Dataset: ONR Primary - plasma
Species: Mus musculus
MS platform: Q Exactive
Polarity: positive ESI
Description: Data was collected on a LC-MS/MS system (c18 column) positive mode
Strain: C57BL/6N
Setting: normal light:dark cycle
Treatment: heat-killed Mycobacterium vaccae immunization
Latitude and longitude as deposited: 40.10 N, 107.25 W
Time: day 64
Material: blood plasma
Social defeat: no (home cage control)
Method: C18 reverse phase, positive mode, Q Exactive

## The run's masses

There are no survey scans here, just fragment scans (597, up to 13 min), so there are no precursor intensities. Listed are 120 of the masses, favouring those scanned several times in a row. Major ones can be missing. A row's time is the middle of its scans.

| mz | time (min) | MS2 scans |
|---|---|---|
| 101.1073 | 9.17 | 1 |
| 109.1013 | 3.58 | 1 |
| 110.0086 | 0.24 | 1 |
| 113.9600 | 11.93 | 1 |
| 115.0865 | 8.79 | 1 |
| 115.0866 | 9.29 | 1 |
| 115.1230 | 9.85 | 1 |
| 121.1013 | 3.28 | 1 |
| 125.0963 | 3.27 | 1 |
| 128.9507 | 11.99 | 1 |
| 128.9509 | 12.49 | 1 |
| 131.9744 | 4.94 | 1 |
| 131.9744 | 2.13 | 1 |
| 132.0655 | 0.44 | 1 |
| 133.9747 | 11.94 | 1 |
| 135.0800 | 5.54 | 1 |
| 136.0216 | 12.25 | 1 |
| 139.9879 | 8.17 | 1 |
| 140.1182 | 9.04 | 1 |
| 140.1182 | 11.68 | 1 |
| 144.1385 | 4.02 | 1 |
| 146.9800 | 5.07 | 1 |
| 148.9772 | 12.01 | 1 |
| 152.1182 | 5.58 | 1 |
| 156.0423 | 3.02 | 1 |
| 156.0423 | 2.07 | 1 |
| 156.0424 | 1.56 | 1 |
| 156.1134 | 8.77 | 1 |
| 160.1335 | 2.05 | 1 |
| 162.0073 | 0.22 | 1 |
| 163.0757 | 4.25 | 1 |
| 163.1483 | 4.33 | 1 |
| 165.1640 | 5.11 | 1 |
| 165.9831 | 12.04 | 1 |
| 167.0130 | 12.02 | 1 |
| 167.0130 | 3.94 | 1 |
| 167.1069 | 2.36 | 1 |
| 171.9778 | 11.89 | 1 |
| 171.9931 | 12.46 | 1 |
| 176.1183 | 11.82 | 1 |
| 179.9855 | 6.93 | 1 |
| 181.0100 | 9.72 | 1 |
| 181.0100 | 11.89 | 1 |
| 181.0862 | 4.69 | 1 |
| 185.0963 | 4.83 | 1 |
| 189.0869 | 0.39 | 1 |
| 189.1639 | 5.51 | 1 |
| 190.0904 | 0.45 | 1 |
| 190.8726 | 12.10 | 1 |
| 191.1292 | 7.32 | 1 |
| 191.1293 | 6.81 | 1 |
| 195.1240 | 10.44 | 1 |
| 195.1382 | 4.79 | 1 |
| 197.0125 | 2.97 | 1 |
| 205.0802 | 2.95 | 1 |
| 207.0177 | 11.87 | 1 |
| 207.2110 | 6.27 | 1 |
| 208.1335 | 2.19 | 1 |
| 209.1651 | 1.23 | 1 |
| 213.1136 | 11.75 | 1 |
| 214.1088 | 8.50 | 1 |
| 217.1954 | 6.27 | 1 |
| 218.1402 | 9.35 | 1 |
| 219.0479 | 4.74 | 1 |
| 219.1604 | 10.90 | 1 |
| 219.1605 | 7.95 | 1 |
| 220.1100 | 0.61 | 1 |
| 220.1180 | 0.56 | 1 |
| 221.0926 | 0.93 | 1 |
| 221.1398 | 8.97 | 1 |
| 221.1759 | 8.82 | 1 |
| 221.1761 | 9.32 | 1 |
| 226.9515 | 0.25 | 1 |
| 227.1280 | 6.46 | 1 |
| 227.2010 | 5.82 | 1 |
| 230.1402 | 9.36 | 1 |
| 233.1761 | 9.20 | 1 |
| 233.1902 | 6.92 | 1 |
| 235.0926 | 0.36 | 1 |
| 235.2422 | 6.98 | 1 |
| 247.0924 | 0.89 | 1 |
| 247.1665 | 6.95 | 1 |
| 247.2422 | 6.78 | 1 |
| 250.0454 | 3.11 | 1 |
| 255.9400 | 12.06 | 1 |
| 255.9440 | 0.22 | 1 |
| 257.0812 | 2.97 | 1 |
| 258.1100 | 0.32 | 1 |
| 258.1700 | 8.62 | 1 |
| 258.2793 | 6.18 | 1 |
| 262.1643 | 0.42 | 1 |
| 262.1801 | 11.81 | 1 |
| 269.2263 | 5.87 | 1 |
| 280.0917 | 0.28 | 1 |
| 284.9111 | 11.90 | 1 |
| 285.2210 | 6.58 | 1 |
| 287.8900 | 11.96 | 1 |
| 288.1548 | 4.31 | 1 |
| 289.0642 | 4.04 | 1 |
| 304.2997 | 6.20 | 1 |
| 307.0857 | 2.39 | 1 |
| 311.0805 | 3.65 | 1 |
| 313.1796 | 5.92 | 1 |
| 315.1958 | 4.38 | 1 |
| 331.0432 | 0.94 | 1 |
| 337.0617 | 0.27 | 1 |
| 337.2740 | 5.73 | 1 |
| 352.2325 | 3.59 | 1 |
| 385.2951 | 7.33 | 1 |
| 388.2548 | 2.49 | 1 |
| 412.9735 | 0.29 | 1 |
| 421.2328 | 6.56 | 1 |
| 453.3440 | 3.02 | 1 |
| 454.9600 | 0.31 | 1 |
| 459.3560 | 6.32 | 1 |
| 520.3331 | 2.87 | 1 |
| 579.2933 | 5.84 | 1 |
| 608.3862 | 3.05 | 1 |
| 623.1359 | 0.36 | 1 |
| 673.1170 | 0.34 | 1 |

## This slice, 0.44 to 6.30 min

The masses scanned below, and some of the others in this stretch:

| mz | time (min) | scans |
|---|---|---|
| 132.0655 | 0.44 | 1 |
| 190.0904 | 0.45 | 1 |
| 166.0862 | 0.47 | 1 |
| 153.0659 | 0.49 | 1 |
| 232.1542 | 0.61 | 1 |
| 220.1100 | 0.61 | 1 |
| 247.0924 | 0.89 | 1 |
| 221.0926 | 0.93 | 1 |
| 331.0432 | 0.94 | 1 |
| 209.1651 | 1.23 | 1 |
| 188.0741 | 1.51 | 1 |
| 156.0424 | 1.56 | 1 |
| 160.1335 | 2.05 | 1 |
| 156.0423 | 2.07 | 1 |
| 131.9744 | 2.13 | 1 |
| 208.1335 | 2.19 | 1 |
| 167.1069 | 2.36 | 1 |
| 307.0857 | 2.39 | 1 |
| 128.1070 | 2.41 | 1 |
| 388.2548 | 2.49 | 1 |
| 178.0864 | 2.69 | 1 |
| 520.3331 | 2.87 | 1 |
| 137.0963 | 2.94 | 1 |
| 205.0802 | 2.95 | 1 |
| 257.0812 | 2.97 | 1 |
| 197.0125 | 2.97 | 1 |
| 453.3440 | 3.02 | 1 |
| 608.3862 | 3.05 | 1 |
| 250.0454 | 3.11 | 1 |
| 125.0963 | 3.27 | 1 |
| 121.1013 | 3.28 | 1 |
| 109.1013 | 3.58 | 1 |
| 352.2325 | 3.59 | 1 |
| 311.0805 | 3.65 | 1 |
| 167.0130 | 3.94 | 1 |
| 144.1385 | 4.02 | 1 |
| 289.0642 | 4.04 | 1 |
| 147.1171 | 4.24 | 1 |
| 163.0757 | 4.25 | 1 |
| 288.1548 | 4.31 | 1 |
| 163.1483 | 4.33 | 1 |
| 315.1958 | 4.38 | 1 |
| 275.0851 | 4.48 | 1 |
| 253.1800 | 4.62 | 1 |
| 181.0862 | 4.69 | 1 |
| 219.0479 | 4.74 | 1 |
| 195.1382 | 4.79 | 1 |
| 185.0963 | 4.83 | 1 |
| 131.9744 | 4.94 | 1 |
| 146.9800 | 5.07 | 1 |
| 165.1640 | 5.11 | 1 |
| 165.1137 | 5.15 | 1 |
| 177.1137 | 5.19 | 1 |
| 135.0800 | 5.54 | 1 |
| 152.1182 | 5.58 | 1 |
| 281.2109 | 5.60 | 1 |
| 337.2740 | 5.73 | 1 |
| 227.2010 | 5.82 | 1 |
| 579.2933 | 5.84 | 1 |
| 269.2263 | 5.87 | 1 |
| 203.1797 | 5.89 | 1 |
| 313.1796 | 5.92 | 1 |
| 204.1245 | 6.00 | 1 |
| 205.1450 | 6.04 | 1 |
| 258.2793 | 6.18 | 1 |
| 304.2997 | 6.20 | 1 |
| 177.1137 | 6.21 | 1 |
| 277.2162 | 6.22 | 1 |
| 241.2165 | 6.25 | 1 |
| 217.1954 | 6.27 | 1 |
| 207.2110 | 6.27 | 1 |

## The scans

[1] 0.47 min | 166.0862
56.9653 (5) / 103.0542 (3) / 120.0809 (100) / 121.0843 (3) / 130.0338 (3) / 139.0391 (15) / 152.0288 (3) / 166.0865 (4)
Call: The ion is C9H12NO2+. Estimated probability 1.00.
Peaks: 120.0809 = C8H10N+ (loss of CH2O2); 166.0865 = C9H12NO2+ (precursor)

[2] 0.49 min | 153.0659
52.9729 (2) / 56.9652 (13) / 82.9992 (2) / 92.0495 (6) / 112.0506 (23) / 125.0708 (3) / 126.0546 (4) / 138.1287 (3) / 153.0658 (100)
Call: Ion formula probably C7H9N2O2+.

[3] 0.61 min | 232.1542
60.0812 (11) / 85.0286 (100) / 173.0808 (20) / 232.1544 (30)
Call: The ion is C11H22NO4+. Estimated probability 1.00. Likely class: Fatty Acyls.
Peaks: 60.0812 = C3H10N+; 85.0286 = C4H5O2+; 173.0808 = C8H13O4+ (loss of C3H9N); 232.1544 = C11H22NO4+ (precursor)

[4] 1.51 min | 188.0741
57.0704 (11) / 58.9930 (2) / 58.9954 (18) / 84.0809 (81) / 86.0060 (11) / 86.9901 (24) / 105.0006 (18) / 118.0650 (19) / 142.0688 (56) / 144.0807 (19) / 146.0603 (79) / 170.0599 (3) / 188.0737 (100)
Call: The ion is C8H14NO2S+. Estimated probability 0.99.
Peaks: 57.0704 = C4H9+; 58.9954 = C2H3S+; 84.0809 = C5H10N+; 86.0060 = C3H4NS+; 86.9901 = C3H3OS+; 105.0006 = C3H5O2S+ (loss of C5H9N); 118.0650 = C8H8N+; 142.0688 = C7H12NS+ (loss of CH2O2); 188.0737 = C8H14NO2S+ (precursor)
Structure candidates for C8H13NO2S [M+H]+, most likely first: CC(C)CC1=NC(C(=O)O)CS1 (17%); CCCCC1=NC(C(=O)O)CS1 (in silico) (16%); 2-butan-2-yl-4,5-dihydro-1,3-thiazole-4-carboxylic acid, CCC(C)C1=NC(C(=O)O)CS1 (10%); 2-tert-butyl-4,5-dihydro-1,3-thiazole-4-carboxylic acid, CC(C)(C)C1=NC(C(=O)O)CS1 (4%); other (53%)

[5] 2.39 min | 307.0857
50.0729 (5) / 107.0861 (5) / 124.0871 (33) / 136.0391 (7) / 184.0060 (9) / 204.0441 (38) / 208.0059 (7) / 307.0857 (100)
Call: C13H15N4O3S+; most likely C13H14N4O3S as [M+H]+. No structure assigned. Estimated probability 0.93.
Peaks: 107.0861 = C8H11+; 124.0871 = C6H10N3+; 136.0391 = C7H6NO2+; 184.0060 = C7H6NO3S+; 204.0441 = C6H10N3O3S+; 208.0059 = C9H6NO3S+ (loss of C4H9N3); 307.0857 = C13H15N4O3S+ (precursor)
Structure candidates for C13H14N4O3S [M+H]+, most likely first: Cc1cc(C)nc(NS(=O)(=O)c2ccc(NC=O)cc2)n1 (45%); formylsulfamethin, Cc1cc(NS(=O)(=O)c2ccc(NC=O)cc2)nc(C)n1 (11%); C=Nc1ccc(S(=O)(=O)Nc2nc(C)cc(C)n2)cc1O (in silico) (3%); other (41%)

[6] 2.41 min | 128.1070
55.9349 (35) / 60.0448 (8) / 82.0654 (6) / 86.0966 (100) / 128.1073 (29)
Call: C7H14NO+; most likely C7H13NO as [M+H]+. No structure assigned. Estimated probability 0.97.
Peaks: 60.0448 = C2H6NO+ (loss of C5H8); 82.0654 = C5H8N+ (loss of C2H6O); 86.0966 = C5H12N+ (loss of C2H2O); 128.1073 = C7H14NO+ (precursor)
Structure candidates for C7H13NO [M+H]+, most likely first: 1-acetylpiperidine, CC(=O)N1CCCCC1 (32%); N-pent-4-enylacetamide, C=CCCCNC(C)=O (8%); other (60%)

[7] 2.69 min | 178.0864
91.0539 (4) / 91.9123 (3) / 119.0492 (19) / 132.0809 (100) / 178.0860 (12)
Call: C10H12NO2+; most likely C10H11NO2 as [M+H]+. No structure assigned. Estimated probability 0.95.
Peaks: 91.0539 = C7H7+ (loss of C3H5NO2); 119.0492 = C8H7O+ (loss of C2H5NO); 132.0809 = C9H10N+ (loss of CH2O2); 178.0860 = C10H12NO2+ (precursor)
Structure candidates for C10H11NO2 [M+H]+, most likely first: 1,2,3,4-Tetrahydroisoquinoline-3-carboxylic acid, O=C(O)C1Cc2ccccc2CN1 (12%); O=C(O)C1NCCc2ccccc21 (3%); other (85%)

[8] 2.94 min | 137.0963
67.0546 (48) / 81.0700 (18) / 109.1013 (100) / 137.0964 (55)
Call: The ion is C9H13O+. Estimated probability 1.00.
Peaks: 67.0546 = C5H7+ (loss of C4H6O); 81.0700 = C6H9+ (loss of C3H4O); 109.1013 = C8H13+ (loss of CO); 137.0964 = C9H13O+ (precursor)

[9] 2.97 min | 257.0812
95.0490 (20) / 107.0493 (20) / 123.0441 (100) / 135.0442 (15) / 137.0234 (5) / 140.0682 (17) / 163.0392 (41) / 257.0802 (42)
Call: Level 3: C15H12O4 | [M+H]+ | Dihydrodaidzein or isomer | O=C1c2ccc(O)cc2OCC1c1ccc(O)cc1.
Peaks: 95.0490 = C6H7O+; 107.0493 = C7H7O+; 123.0441 = C7H7O2+; 135.0442 = C8H7O2+; 137.0234 = C7H5O3+; 163.0392 = C9H7O3+ (loss of C6H6O); 257.0802 = C15H13O4+ (precursor)

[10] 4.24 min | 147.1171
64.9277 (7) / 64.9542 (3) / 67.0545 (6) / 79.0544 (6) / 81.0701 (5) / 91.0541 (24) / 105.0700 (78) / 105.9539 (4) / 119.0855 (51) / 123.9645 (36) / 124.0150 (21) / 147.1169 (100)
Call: The ion is C11H15+. Estimated probability 1.00.
Peaks: 67.0545 = C5H7+ (loss of C6H8); 79.0544 = C6H7+ (loss of C5H8); 81.0701 = C6H9+ (loss of C5H6); 91.0541 = C7H7+ (loss of C4H8); 105.0700 = C8H9+ (loss of C3H6); 119.0855 = C9H11+ (loss of C2H4); 147.1169 = C11H15+ (precursor)

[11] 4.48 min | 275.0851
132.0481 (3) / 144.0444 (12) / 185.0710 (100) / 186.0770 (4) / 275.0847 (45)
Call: Level 4: C14H14N2O2S | [M+H]+.
Peaks: 144.0444 = C9H6NO+; 185.0710 = C11H9N2O+ (loss of C3H6OS); 275.0847 = C14H15N2O2S+ (precursor)

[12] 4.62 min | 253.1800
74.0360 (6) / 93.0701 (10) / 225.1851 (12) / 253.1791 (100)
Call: C15H25O3+; most likely C15H24O3 as [M+H]+. No structure assigned. Estimated probability 0.72.
Peaks: 93.0701 = C7H9+; 225.1851 = C14H25O2+ (loss of CO); 253.1791 = C15H25O3+ (precursor)

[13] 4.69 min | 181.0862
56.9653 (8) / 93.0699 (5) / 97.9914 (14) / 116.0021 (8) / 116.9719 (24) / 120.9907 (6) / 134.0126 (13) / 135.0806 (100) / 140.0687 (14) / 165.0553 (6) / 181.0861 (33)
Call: C10H13O3+; most likely C10H12O3 as [M+H]+. No structure assigned. Estimated probability 0.94.
Peaks: 93.0699 = C7H9+ (loss of C3H4O3); 135.0806 = C9H11O+ (loss of CH2O2); 165.0553 = C9H9O3+ (loss of CH4); 181.0861 = C10H13O3+ (precursor)

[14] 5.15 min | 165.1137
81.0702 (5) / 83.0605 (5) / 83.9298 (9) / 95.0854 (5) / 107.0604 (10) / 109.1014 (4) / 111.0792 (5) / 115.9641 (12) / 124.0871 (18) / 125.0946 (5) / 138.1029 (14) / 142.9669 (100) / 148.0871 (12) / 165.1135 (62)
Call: C8H13N4+; most likely C8H12N4 as [M+H]+. No structure assigned.

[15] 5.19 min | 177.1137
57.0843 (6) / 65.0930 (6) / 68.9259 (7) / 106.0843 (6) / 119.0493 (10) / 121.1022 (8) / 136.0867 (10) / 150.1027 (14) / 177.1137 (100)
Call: Ion formula probably C9H13N4+.

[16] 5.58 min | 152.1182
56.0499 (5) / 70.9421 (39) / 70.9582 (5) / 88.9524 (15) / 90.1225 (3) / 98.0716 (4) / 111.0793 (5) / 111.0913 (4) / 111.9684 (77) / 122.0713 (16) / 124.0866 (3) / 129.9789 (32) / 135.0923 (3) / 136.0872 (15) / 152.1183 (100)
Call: Ion formula probably C8H14N3+. The call may need more than this one scan. Much of the strong signal is not assigned to this ion.

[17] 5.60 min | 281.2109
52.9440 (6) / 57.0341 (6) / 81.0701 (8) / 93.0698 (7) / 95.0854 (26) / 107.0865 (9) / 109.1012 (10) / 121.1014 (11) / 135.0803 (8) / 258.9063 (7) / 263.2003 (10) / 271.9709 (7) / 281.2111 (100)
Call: The ion is C17H29O3+. Estimated probability 0.99.
Peaks: 57.0341 = C3H5O+; 81.0701 = C6H9+; 93.0698 = C7H9+; 95.0854 = C7H11+; 107.0865 = C8H11+; 109.1012 = C8H13+; 121.1014 = C9H13+; 135.0803 = C9H11O+; 263.2003 = C17H27O2+ (loss of H2O); 281.2111 = C17H29O3+ (precursor)

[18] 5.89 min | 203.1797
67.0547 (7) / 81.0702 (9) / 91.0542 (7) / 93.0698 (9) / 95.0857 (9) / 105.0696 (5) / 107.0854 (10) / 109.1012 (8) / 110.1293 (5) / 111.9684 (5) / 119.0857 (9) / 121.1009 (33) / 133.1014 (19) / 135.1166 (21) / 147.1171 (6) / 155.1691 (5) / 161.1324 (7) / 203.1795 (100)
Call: The ion is C15H23+. Estimated probability 1.00.
Peaks: 67.0547 = C5H7+; 81.0702 = C6H9+; 91.0542 = C7H7+; 93.0698 = C7H9+; 95.0857 = C7H11+; 105.0696 = C8H9+ (loss of C7H14); 107.0854 = C8H11+ (loss of C7H12); 109.1012 = C8H13+ (loss of C7H10); 119.0857 = C9H11+ (loss of C6H12); 121.1009 = C9H13+ (loss of C6H10); 133.1014 = C10H13+ (loss of C5H10); 135.1166 = C10H15+ (loss of C5H8); 147.1171 = C11H15+ (loss of C4H8); 161.1324 = C12H17+ (loss of C3H6); 203.1795 = C15H23+ (precursor)

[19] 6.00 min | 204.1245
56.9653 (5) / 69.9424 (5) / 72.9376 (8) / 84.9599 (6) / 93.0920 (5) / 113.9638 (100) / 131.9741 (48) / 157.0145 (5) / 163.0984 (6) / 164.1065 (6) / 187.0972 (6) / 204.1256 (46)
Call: Ion formula probably C10H14N5+. The call may need more than this one scan. Much of the strong signal is not assigned to this ion.

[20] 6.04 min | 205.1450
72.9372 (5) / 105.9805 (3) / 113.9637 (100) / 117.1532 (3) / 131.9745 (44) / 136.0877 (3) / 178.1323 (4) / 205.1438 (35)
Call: Likely inorganic or metal-containing ion. Estimated probability 0.80.

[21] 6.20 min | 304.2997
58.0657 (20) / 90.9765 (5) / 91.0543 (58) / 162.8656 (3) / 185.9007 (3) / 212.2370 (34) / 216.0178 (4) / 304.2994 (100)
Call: The ion is C21H38N+. Estimated probability 1.00.
Peaks: 58.0657 = C3H8N+; 91.0543 = C7H7+; 212.2370 = C14H30N+ (loss of C7H8); 304.2994 = C21H38N+ (precursor)

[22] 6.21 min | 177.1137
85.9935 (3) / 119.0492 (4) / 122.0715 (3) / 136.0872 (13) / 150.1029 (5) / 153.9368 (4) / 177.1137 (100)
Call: Ion formula probably C9H13N4+. Estimated probability 0.73.
Peaks: 122.0715 = C6H8N3+ (loss of C3H5N); 136.0872 = C7H10N3+ (loss of C2H3N); 150.1029 = C8H12N3+ (loss of HCN); 177.1137 = C9H13N4+ (precursor)

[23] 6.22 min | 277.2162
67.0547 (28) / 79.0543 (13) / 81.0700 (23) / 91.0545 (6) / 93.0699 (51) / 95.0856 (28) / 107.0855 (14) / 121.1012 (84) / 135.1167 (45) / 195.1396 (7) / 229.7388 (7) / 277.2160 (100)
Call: The ion is C18H29O2+. Estimated probability 1.00.
Peaks: 67.0547 = C5H7+; 79.0543 = C6H7+; 81.0700 = C6H9+; 91.0545 = C7H7+; 93.0699 = C7H9+; 95.0856 = C7H11+; 107.0855 = C8H11+; 121.1012 = C9H13+; 135.1167 = C10H15+; 277.2160 = C18H29O2+ (precursor)

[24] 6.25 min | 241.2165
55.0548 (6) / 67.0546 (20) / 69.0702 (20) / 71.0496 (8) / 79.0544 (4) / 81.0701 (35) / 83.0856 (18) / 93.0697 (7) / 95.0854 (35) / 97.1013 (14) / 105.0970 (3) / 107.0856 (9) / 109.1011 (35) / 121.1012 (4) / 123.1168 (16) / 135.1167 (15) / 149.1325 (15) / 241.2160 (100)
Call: The ion is C15H29O2+. Estimated probability 0.99.
Peaks: 55.0548 = C4H7+; 67.0546 = C5H7+; 69.0702 = C5H9+; 71.0496 = C4H7O+; 79.0544 = C6H7+; 81.0701 = C6H9+; 83.0856 = C6H11+; 93.0697 = C7H9+; 95.0854 = C7H11+; 97.1013 = C7H13+; 107.0856 = C8H11+; 109.1011 = C8H13+; 121.1012 = C9H13+; 123.1168 = C9H15+; 241.2160 = C15H29O2+ (precursor)

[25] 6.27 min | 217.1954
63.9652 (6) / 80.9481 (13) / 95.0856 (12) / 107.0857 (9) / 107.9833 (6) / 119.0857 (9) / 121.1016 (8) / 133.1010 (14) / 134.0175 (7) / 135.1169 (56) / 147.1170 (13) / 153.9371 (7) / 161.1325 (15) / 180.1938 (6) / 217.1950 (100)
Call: The ion is C16H25+. Estimated probability 1.00.
Peaks: 95.0856 = C7H11+; 107.0857 = C8H11+; 119.0857 = C9H11+ (loss of C7H14); 121.1016 = C9H13+ (loss of C7H12); 133.1010 = C10H13+ (loss of C6H12); 135.1169 = C10H15+ (loss of C6H10); 147.1170 = C11H15+ (loss of C5H10); 161.1325 = C12H17+ (loss of C4H8); 217.1950 = C16H25+ (precursor)

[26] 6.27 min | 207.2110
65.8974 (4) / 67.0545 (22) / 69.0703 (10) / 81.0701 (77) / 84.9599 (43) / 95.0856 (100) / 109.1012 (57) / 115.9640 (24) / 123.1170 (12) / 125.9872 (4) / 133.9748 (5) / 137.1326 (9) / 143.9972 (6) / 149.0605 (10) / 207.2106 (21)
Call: The ion is C15H27+. Estimated probability 1.00.
Peaks: 67.0545 = C5H7+; 69.0703 = C5H9+; 81.0701 = C6H9+; 95.0856 = C7H11+; 109.1012 = C8H13+ (loss of C7H14); 123.1170 = C9H15+ (loss of C6H12); 137.1326 = C10H17+ (loss of C5H10); 207.2106 = C15H27+ (precursor)

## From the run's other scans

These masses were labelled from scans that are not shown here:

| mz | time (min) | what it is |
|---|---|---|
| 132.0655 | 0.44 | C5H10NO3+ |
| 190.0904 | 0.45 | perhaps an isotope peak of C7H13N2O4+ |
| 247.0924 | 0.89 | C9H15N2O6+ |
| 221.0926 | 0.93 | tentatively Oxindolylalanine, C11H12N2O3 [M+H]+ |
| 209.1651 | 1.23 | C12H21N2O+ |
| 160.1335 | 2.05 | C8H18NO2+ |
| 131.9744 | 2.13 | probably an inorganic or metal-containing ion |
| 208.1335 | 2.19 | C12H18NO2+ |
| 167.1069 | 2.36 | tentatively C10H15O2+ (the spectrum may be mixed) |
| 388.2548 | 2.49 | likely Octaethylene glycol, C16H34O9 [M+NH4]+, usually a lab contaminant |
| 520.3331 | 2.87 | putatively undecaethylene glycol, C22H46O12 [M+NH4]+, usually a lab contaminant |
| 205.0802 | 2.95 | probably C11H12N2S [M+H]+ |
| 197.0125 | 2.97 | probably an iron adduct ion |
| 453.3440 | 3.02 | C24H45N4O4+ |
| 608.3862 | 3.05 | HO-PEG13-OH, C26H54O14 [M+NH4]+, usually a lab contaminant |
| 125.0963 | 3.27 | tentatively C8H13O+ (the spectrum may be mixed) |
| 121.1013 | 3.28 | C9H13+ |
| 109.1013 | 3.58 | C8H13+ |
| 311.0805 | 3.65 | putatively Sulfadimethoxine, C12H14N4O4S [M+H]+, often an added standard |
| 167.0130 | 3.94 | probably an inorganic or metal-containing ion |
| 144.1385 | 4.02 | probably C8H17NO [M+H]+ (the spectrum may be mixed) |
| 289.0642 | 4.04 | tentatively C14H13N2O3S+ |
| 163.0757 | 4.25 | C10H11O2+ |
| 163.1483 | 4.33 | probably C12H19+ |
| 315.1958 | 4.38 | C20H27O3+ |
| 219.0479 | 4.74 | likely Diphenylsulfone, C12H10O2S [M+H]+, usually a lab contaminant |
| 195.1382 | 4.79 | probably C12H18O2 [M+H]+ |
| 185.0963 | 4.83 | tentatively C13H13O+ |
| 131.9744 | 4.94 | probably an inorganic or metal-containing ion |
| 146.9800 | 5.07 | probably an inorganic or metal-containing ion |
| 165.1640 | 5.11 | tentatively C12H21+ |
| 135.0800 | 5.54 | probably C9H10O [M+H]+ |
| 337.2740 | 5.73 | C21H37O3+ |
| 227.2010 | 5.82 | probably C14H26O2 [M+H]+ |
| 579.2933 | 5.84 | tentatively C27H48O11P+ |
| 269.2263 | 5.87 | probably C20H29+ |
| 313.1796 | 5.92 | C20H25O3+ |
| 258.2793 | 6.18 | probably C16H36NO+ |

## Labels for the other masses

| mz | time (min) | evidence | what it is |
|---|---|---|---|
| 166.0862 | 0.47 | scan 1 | C9H12NO2+ |
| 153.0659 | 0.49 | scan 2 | tentatively C7H9N2O2+ |
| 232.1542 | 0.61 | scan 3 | C11H22NO4+ |
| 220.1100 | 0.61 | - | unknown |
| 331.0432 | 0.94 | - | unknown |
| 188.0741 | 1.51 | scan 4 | C8H14NO2S+ |
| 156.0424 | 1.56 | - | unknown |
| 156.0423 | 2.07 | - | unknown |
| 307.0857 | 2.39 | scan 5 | probably C13H14N4O3S [M+H]+ |
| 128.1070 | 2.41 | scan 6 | probably C7H13NO [M+H]+ |
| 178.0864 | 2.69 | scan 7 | probably C10H11NO2 [M+H]+ |
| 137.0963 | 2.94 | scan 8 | C9H13O+ |
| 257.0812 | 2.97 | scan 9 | tentatively Dihydrodaidzein or an isomer, C15H12O4 [M+H]+ |
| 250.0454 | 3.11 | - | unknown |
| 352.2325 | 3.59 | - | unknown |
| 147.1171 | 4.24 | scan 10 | C11H15+ |
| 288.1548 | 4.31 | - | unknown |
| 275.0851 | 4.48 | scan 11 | probably C14H14N2O2S [M+H]+ |
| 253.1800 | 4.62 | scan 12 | probably C15H24O3 [M+H]+ |
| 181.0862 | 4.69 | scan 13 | probably C10H12O3 [M+H]+ |
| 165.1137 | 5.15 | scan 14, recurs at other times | probably C8H12N4 [M+H]+ (perhaps background, or a peak's tail) |
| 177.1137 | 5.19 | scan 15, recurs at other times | tentatively C9H13N4+ (perhaps background, or a peak's tail) |
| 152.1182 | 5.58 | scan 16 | tentatively C8H14N3+ (the spectrum may be mixed) |
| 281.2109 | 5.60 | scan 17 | C17H29O3+ |
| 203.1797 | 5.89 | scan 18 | C15H23+ |
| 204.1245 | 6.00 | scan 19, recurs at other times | tentatively C10H14N5+ (the spectrum may be mixed) (perhaps background, or a peak's tail) |
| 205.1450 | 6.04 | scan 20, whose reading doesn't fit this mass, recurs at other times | unknown (perhaps background, or a peak's tail) |
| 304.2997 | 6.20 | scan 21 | C21H38N+ |
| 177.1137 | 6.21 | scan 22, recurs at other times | tentatively C9H13N4+ (perhaps background, or a peak's tail) |
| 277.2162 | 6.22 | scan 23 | C18H29O2+ |
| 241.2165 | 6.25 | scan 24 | C15H29O2+ |
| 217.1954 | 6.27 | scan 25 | C16H25+ |
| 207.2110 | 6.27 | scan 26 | C15H27+ |